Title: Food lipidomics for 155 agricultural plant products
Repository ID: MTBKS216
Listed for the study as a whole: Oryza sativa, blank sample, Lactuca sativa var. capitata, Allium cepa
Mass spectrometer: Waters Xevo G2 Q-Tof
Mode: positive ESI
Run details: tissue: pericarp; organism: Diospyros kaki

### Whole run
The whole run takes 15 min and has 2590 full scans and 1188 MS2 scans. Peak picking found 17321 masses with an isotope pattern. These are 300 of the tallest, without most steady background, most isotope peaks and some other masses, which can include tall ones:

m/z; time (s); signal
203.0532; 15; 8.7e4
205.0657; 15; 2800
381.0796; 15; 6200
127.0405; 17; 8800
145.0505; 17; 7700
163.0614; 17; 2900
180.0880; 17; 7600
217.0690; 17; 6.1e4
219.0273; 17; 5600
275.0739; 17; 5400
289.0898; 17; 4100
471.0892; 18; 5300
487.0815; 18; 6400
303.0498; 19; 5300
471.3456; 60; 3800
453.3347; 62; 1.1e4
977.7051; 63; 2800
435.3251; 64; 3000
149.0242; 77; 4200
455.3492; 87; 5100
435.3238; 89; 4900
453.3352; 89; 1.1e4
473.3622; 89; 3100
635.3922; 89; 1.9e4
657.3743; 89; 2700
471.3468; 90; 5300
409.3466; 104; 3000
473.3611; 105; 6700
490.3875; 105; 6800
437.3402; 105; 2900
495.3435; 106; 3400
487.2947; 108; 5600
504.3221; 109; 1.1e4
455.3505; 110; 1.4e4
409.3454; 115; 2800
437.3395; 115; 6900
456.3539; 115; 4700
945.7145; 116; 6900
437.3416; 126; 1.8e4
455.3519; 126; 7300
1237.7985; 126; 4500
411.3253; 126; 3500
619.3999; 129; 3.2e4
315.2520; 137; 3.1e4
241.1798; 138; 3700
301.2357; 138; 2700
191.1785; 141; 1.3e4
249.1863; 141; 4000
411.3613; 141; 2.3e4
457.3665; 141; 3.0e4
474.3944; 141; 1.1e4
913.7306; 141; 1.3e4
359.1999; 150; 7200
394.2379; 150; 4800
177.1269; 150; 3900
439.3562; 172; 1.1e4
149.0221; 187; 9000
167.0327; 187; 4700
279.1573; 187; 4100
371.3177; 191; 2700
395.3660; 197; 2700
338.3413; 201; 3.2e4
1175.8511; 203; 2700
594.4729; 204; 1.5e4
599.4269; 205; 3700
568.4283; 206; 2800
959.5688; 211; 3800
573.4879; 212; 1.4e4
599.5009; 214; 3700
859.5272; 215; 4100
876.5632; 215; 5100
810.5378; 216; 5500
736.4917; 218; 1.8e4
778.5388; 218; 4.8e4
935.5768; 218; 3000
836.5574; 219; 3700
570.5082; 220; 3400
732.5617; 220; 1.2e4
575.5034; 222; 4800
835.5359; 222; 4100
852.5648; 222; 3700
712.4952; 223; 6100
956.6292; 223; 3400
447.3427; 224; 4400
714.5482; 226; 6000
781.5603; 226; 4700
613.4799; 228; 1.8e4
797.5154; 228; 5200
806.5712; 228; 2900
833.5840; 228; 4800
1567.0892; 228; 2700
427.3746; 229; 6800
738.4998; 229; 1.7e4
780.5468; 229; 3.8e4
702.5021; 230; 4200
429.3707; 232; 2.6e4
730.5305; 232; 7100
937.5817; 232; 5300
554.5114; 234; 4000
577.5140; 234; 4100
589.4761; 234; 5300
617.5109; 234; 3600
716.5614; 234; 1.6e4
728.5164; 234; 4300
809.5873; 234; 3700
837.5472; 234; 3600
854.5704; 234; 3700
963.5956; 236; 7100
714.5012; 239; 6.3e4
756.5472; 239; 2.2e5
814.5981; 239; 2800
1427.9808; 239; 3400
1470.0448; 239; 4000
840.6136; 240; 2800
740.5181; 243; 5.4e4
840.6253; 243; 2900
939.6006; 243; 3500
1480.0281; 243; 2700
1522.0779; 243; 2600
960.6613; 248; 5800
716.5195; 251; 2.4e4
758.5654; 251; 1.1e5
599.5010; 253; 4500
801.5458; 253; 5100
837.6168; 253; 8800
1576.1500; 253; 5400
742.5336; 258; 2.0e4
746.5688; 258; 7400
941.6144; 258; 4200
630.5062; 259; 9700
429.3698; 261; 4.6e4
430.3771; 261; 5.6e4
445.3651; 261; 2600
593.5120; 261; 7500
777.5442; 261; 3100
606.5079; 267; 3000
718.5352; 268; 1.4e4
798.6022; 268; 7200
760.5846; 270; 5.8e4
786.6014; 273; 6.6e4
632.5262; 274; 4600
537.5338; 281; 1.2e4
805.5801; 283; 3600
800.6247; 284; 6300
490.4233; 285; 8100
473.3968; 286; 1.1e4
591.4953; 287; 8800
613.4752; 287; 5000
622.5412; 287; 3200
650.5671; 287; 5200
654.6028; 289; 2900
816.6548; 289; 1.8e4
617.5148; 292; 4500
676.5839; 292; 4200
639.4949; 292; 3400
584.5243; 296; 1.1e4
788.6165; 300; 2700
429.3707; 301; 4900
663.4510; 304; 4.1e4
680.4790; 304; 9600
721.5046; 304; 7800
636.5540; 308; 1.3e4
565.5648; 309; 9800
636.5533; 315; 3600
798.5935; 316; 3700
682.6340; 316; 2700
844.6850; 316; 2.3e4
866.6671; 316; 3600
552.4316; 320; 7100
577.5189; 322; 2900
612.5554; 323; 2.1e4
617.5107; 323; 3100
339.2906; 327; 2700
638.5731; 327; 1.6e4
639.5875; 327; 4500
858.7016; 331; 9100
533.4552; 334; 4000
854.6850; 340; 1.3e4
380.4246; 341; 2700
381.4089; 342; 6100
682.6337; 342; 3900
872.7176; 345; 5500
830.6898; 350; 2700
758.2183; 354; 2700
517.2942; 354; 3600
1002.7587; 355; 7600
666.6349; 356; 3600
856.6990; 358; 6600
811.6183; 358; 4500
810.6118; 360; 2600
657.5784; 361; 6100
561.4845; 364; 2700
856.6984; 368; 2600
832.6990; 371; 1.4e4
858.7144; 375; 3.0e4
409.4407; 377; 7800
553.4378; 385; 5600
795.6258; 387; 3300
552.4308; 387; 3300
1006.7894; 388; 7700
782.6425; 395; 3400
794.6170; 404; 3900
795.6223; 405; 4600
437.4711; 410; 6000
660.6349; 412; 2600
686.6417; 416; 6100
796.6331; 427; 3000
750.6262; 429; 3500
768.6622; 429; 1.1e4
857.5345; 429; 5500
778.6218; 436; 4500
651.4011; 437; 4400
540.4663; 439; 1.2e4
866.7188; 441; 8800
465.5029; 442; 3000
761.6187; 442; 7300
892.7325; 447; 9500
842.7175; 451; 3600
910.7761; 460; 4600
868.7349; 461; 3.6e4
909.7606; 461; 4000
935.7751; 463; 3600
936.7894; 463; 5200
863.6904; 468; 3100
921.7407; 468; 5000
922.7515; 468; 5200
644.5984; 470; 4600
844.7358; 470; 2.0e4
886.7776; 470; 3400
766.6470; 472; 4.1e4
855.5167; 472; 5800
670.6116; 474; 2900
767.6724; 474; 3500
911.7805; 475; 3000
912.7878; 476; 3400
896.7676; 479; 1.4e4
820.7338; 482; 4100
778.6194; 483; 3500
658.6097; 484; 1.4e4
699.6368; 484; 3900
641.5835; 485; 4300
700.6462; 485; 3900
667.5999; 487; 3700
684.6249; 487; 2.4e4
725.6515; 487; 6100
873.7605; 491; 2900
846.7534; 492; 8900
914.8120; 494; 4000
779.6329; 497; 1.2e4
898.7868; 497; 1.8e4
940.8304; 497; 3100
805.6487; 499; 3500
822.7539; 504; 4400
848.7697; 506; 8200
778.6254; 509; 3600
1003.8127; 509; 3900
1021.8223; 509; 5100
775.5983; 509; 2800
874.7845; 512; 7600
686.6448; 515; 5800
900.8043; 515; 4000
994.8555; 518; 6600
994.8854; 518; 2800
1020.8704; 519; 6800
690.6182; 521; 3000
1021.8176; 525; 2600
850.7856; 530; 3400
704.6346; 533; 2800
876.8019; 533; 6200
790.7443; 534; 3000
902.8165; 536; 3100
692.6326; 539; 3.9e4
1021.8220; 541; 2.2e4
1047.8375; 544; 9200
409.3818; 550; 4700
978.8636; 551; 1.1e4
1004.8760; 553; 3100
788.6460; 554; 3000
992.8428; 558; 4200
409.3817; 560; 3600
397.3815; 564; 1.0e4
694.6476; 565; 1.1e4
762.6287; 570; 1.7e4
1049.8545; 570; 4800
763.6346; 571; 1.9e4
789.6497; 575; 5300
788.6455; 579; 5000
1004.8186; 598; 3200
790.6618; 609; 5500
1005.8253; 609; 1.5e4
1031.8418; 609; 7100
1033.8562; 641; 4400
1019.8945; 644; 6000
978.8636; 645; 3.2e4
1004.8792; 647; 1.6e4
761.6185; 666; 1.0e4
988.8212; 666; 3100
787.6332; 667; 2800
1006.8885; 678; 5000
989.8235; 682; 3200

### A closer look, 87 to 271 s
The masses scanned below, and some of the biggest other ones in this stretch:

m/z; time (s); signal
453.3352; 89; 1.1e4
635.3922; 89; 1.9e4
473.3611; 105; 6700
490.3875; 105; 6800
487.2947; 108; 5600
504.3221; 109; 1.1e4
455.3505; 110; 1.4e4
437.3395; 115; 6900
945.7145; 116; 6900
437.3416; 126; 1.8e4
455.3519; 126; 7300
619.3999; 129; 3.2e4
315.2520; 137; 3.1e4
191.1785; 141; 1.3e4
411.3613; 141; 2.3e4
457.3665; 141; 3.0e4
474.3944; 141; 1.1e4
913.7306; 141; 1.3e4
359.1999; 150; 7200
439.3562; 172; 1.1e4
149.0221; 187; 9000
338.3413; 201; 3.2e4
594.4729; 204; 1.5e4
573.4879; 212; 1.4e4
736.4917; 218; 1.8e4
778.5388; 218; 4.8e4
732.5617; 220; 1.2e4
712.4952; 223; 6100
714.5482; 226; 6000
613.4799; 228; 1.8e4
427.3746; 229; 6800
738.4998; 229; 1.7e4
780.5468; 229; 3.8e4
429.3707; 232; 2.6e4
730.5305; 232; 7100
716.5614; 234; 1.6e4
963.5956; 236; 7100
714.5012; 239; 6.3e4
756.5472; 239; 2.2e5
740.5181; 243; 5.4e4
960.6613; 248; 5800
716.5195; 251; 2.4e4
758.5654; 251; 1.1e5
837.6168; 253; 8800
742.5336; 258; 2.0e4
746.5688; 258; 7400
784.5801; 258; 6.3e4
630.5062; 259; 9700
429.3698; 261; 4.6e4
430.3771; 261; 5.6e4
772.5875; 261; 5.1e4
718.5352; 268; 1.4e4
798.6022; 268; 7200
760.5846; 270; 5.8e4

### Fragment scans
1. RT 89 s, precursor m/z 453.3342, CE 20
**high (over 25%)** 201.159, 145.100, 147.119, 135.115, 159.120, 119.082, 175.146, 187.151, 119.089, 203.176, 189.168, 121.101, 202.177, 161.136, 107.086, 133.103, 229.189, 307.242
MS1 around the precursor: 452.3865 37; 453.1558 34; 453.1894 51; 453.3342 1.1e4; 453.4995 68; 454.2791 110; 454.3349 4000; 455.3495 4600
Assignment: Composition C30H45O3+; not identified further. Much of the strong signal is not assigned to this ion.

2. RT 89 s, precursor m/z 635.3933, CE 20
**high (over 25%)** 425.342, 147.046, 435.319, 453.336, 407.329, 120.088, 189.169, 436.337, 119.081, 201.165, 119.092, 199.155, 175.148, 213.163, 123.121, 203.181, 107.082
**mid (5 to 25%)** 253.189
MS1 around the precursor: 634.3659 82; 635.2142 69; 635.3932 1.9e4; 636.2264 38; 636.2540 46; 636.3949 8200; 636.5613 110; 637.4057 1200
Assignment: Ion formula probably C39H55O7+.

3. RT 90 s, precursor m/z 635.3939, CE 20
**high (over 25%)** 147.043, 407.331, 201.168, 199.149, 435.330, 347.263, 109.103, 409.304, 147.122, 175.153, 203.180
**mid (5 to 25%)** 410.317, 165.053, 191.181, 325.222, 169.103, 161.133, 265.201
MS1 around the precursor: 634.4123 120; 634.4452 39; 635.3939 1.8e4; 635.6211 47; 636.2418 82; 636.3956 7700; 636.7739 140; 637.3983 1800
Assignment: Ion formula probably C39H55O7+.
Peaks:
- m/z 407.331 C29H43O+
- m/z 325.222 C15H33O7+
- m/z 265.201 C13H29O5+
- m/z 203.180 C15H23+
- m/z 199.149 C15H19+
- m/z 191.181 C14H23+
- m/z 169.103 C13H13+
- m/z 161.133 C12H17+
- m/z 147.043 C9H7O2+
- m/z 109.103 C8H13+
Structure candidates for C39H54O7 [M+H]+, most likely first:
- 3-O-trans-p-coumaroyltormentic acid, CC1CCC2(C(=O)O)CCC3(C)C(=CCC4C5(C)CC(O)C(OC(=O)C=Cc6ccc(O)cc6)C(C)(C)C5CCC43C)C2C1(C)O (0.10)
- 3-O-Coumaroylasiatic acid, CC1CCC2(C(=O)O)CCC3(C)C(=CCC4C5(C)CC(O)C(OC(=O)C=Cc6ccc(O)cc6)C(C)(CO)C5CCC43C)C2C1C (0.09)
- 3-O-Coumaroylarjunolic acid, CC1(C)CCC2(C(=O)O)CCC3(C)C(=CCC4C5(C)CC(O)C(OC(=O)C=Cc6ccc(O)cc6)C(C)(CO)C5CCC43C)C2C1 (0.04)
- none of these (0.77)

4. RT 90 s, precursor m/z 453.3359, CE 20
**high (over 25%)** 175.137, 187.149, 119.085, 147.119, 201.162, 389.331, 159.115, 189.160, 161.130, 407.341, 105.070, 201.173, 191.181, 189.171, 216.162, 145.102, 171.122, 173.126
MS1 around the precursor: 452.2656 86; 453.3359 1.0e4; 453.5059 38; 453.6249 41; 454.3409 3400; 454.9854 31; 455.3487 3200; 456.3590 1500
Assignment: Appears at about the same time as scan 2, which has this ion among its fragments, so it may be a piece broken off in the ion source. From this scan alone: Composition C30H45O3+; not identified further. Much of the strong signal is not assigned to this ion.

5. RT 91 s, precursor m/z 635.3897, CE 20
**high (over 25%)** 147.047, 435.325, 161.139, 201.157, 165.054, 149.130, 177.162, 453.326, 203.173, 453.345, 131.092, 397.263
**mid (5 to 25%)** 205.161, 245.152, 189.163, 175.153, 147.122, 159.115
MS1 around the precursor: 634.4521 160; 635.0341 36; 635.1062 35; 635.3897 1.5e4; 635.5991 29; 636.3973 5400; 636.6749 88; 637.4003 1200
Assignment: Ion formula probably C39H55O7+. This scan alone may not settle the call. Much of the strong signal is not assigned to this ion.

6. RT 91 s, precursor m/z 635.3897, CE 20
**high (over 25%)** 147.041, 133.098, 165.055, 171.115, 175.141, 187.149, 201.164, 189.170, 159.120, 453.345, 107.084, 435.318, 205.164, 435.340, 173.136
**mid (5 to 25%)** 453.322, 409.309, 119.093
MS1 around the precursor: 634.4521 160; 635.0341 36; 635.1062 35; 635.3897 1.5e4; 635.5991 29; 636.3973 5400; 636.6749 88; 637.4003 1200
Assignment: Ion formula probably C39H55O7+. This scan alone may not settle the call. Much of the strong signal is not assigned to this ion.

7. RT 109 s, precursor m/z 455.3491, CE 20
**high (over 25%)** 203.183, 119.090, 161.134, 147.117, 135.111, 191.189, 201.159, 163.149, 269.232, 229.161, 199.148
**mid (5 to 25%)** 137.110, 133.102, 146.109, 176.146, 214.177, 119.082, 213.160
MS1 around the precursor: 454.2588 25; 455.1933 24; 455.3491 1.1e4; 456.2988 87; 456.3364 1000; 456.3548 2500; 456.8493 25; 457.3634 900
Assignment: Ion formula probably C30H47O3+. Much of the strong signal is not assigned to this ion.

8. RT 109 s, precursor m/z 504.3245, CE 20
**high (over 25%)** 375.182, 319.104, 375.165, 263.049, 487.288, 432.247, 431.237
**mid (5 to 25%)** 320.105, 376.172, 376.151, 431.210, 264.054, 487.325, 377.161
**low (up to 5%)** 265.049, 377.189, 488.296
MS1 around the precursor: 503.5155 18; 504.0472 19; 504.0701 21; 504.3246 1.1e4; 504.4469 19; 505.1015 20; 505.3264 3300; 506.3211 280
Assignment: Ion formula probably C29H47NO4P+. This scan alone may not settle the call. Much of the strong signal is not assigned to this ion.

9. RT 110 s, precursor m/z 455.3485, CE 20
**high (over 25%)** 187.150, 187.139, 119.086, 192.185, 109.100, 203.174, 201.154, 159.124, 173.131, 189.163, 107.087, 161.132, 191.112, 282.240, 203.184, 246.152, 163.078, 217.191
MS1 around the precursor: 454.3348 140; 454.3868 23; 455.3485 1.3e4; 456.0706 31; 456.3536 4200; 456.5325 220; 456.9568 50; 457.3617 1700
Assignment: Ion formula probably C30H47O3+. Much of the strong signal is not assigned to this ion.

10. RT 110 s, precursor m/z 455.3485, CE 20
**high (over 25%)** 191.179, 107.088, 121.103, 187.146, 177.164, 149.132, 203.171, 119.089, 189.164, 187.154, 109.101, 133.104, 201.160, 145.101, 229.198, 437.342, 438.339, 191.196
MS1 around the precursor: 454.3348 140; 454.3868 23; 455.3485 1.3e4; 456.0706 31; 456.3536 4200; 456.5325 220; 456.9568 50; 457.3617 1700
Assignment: Ion formula probably C30H47O3+. Much of the strong signal is not assigned to this ion.

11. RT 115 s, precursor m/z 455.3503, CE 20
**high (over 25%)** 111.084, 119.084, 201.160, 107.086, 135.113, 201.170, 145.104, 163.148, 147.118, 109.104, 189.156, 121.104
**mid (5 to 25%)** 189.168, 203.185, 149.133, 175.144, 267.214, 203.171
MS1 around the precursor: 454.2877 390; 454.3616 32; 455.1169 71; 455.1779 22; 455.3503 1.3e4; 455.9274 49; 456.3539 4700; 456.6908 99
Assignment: Composition C30H47O3+; not identified further. Much of the strong signal is not assigned to this ion.

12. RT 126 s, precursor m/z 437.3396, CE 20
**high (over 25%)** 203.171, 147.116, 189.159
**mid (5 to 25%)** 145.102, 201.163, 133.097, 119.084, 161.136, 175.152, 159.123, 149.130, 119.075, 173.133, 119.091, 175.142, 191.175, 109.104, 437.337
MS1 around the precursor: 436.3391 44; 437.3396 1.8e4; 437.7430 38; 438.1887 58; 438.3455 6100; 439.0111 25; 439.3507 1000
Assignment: Ion formula probably C30H45O2+. Much of the strong signal is not assigned to this ion.

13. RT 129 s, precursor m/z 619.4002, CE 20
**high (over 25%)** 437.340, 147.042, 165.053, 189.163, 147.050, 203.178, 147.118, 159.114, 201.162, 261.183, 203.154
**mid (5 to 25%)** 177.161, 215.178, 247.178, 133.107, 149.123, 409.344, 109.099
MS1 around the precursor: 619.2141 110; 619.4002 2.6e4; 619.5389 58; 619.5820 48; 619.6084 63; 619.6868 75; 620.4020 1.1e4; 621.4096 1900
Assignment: Ion formula probably C39H55O6+. Much of the strong signal is not assigned to this ion.

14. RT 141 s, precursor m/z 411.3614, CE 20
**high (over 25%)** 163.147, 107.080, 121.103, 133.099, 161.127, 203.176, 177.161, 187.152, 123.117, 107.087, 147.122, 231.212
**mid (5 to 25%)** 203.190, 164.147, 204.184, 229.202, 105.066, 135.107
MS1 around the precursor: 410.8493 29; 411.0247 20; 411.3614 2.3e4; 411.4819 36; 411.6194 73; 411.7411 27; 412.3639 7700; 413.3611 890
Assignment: Composition C29H47O+; not identified further. Possibly formed in the source. Much of the strong signal is not assigned to this ion.

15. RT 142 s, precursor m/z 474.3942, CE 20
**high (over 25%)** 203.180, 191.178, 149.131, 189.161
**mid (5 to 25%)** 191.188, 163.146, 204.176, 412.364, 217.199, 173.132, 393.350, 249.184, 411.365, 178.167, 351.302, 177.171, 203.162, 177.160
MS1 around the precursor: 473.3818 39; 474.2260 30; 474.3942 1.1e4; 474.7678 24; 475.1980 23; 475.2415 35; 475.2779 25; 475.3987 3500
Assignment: Ion formula probably C30H52NO3+.
Peaks:
- m/z 411.365 C29H47O+
- m/z 393.350 C29H45+
- m/z 249.184 C16H25O2+
- m/z 204.176 C14H22N+
- m/z 203.180 C15H23+
- m/z 191.178 C14H23+
- m/z 173.132 C13H17+
- m/z 149.131 C11H17+

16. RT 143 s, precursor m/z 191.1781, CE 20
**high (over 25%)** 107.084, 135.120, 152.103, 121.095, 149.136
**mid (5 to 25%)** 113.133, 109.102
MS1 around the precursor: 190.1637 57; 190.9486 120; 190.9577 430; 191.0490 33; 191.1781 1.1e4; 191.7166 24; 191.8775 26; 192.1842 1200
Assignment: Comes out with scan 15, whose fragments include this mass, so it may be a piece formed before the scan. Without that clue: Ion formula probably C14H23+.

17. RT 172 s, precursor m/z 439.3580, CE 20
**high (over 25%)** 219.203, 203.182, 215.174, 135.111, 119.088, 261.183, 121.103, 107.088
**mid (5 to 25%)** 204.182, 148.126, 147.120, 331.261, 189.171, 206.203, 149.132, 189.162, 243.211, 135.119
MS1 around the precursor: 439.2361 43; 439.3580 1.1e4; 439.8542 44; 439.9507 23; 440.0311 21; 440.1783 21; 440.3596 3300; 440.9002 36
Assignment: Ion formula probably C30H47O2+. Much of the strong signal is not assigned to this ion.

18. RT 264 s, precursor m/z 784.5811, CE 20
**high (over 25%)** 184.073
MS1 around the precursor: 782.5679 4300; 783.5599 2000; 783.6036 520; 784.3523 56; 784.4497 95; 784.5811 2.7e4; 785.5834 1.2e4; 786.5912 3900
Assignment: Likely formula C44H82NO8P ([M+H]+, ion C44H83NO8P+).
Peaks:
- m/z 184.073 C5H15NO4P+

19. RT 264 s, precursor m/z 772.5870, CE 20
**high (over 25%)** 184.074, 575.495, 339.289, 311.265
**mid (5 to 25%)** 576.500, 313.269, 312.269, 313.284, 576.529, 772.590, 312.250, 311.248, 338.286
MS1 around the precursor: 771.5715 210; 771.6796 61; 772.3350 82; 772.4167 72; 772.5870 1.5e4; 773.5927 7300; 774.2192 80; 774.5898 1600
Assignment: Ion formula probably C43H83NO8P+.
Peaks:
- m/z 772.590 precursor
- m/z 339.289 C21H39O3+
- m/z 338.286 C24H36N+
- m/z 312.250 C18H34NO3+

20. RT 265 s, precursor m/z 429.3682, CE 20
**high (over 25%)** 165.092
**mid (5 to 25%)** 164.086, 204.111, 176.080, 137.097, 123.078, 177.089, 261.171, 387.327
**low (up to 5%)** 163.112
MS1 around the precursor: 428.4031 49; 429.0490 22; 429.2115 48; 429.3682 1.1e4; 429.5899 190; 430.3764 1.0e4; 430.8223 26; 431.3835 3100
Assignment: Ion formula probably C29H49O2+.
Peaks:
- m/z 387.327 C26H43O2+
- m/z 165.092 C10H13O2+
- m/z 163.112 C11H15O+
- m/z 137.097 C9H13O+

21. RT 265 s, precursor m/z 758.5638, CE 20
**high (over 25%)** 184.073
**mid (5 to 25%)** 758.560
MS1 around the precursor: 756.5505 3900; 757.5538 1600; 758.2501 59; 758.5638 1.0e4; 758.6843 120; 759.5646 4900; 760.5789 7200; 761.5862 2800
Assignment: Likely the lipid PC 34:2 (C42H80NO8P, [M+H]+). This scan alone may not settle the call.
Peaks:
- m/z 184.073 C5H15NO4P+

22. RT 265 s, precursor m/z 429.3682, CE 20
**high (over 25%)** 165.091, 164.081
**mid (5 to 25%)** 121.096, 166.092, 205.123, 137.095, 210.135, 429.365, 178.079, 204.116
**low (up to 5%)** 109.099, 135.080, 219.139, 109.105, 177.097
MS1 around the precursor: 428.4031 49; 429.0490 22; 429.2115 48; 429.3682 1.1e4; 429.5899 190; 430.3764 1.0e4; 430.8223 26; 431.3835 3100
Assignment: Ion formula probably C29H49O2+.
Peaks:
- m/z 219.139 C14H19O2+
- m/z 205.123 C13H17O2+
- m/z 165.091 C10H13O2+
- m/z 137.095 C9H13O+
- m/z 135.080 C9H11O+

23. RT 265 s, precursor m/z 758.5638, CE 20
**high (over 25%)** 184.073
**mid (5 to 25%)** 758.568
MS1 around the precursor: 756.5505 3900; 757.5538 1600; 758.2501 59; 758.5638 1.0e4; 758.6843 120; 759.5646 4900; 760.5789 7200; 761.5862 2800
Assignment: Likely formula C42H80NO8P ([M+H]+, ion C42H81NO8P+).
Peaks:
- m/z 758.568 precursor
- m/z 184.073 C5H15NO4P+

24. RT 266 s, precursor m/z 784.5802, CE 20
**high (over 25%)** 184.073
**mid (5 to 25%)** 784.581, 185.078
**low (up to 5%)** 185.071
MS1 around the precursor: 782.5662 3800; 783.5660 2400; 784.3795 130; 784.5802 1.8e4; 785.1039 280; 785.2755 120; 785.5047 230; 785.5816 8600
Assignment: Likely formula C44H82NO8P ([M+H]+, ion C44H83NO8P+).
Peaks:
- m/z 784.581 precursor
- m/z 184.073 C5H15NO4P+

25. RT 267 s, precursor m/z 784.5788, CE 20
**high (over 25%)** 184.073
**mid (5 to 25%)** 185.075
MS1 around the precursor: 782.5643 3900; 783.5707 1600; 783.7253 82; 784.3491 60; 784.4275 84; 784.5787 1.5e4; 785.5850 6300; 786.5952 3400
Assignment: Likely formula C44H82NO8P ([M+H]+, ion C44H83NO8P+).
Peaks:
- m/z 184.073 C5H15NO4P+

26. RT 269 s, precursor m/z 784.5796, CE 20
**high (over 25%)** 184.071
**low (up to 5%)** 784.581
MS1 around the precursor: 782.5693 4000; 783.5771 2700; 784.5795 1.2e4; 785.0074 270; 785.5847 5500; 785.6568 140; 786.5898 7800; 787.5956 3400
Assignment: Likely formula C44H82NO8P ([M+H]+, ion C44H83NO8P+).
Peaks:
- m/z 784.581 precursor
- m/z 184.071 C5H15NO4P+

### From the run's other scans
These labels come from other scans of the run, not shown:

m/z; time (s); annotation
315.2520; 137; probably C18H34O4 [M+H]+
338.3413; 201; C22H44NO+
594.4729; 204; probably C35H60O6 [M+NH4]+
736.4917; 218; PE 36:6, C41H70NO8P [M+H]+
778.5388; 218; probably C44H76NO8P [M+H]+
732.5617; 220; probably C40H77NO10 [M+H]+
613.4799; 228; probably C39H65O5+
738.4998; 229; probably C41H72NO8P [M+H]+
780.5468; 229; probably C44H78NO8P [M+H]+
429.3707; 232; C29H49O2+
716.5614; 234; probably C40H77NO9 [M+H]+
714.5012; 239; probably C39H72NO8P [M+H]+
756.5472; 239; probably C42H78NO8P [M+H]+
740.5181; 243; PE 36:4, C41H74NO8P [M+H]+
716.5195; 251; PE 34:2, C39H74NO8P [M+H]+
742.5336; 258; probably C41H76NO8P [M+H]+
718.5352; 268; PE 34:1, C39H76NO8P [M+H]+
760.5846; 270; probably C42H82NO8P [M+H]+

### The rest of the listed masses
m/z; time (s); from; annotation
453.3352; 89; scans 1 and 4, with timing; C30H45O3+, probably an in-source fragment of the molecule that gives 635.3922 (tentatively C39H55O7+)
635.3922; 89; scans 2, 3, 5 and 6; tentatively C39H55O7+
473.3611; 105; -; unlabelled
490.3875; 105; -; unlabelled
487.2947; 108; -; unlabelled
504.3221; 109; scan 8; tentatively C29H47NO4P+ (the spectrum may be mixed)
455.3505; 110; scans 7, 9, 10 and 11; tentatively C30H47O3+ (the spectrum may be mixed)
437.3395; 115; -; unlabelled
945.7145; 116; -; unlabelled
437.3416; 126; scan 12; tentatively C30H45O2+ (the spectrum may be mixed)
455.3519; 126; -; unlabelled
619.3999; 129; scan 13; tentatively C39H55O6+ (the spectrum may be mixed)
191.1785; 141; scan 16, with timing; C14H23+, probably an in-source fragment of the molecule that gives 474.3944 (tentatively C30H48O3)
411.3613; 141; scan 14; probably C29H47O+ (the spectrum may be mixed)
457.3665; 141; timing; probably [M+H]+ of the molecule that gives 474.3944 (tentatively C30H48O3)
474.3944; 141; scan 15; tentatively C30H52NO3+, which with 457.3665, 913.7306 and 191.1785 fits [M+NH4]+ of C30H48O3
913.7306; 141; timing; probably [2M+H]+ of the molecule that gives 474.3944 (tentatively C30H48O3)
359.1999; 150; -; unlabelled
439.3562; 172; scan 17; tentatively C30H47O2+ (the spectrum may be mixed)
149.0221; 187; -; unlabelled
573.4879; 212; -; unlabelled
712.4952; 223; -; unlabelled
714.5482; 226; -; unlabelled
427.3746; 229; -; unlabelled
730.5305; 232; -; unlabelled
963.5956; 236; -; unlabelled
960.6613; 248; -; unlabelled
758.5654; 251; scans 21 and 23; likely PC 34:2, C42H80NO8P [M+H]+
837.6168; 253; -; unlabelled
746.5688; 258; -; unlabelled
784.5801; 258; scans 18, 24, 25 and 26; probably C44H82NO8P [M+H]+
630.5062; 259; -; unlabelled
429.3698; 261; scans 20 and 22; tentatively C29H49O2+
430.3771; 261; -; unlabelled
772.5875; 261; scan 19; tentatively C43H83NO8P+
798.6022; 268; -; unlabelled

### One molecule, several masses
- At 141 s, 4 masses probably come from one molecule, C30H48O3: 474.3944 [M+NH4]+, 457.3665 [M+H]+, 913.7306 [2M+H]+ and 191.1785 fragment.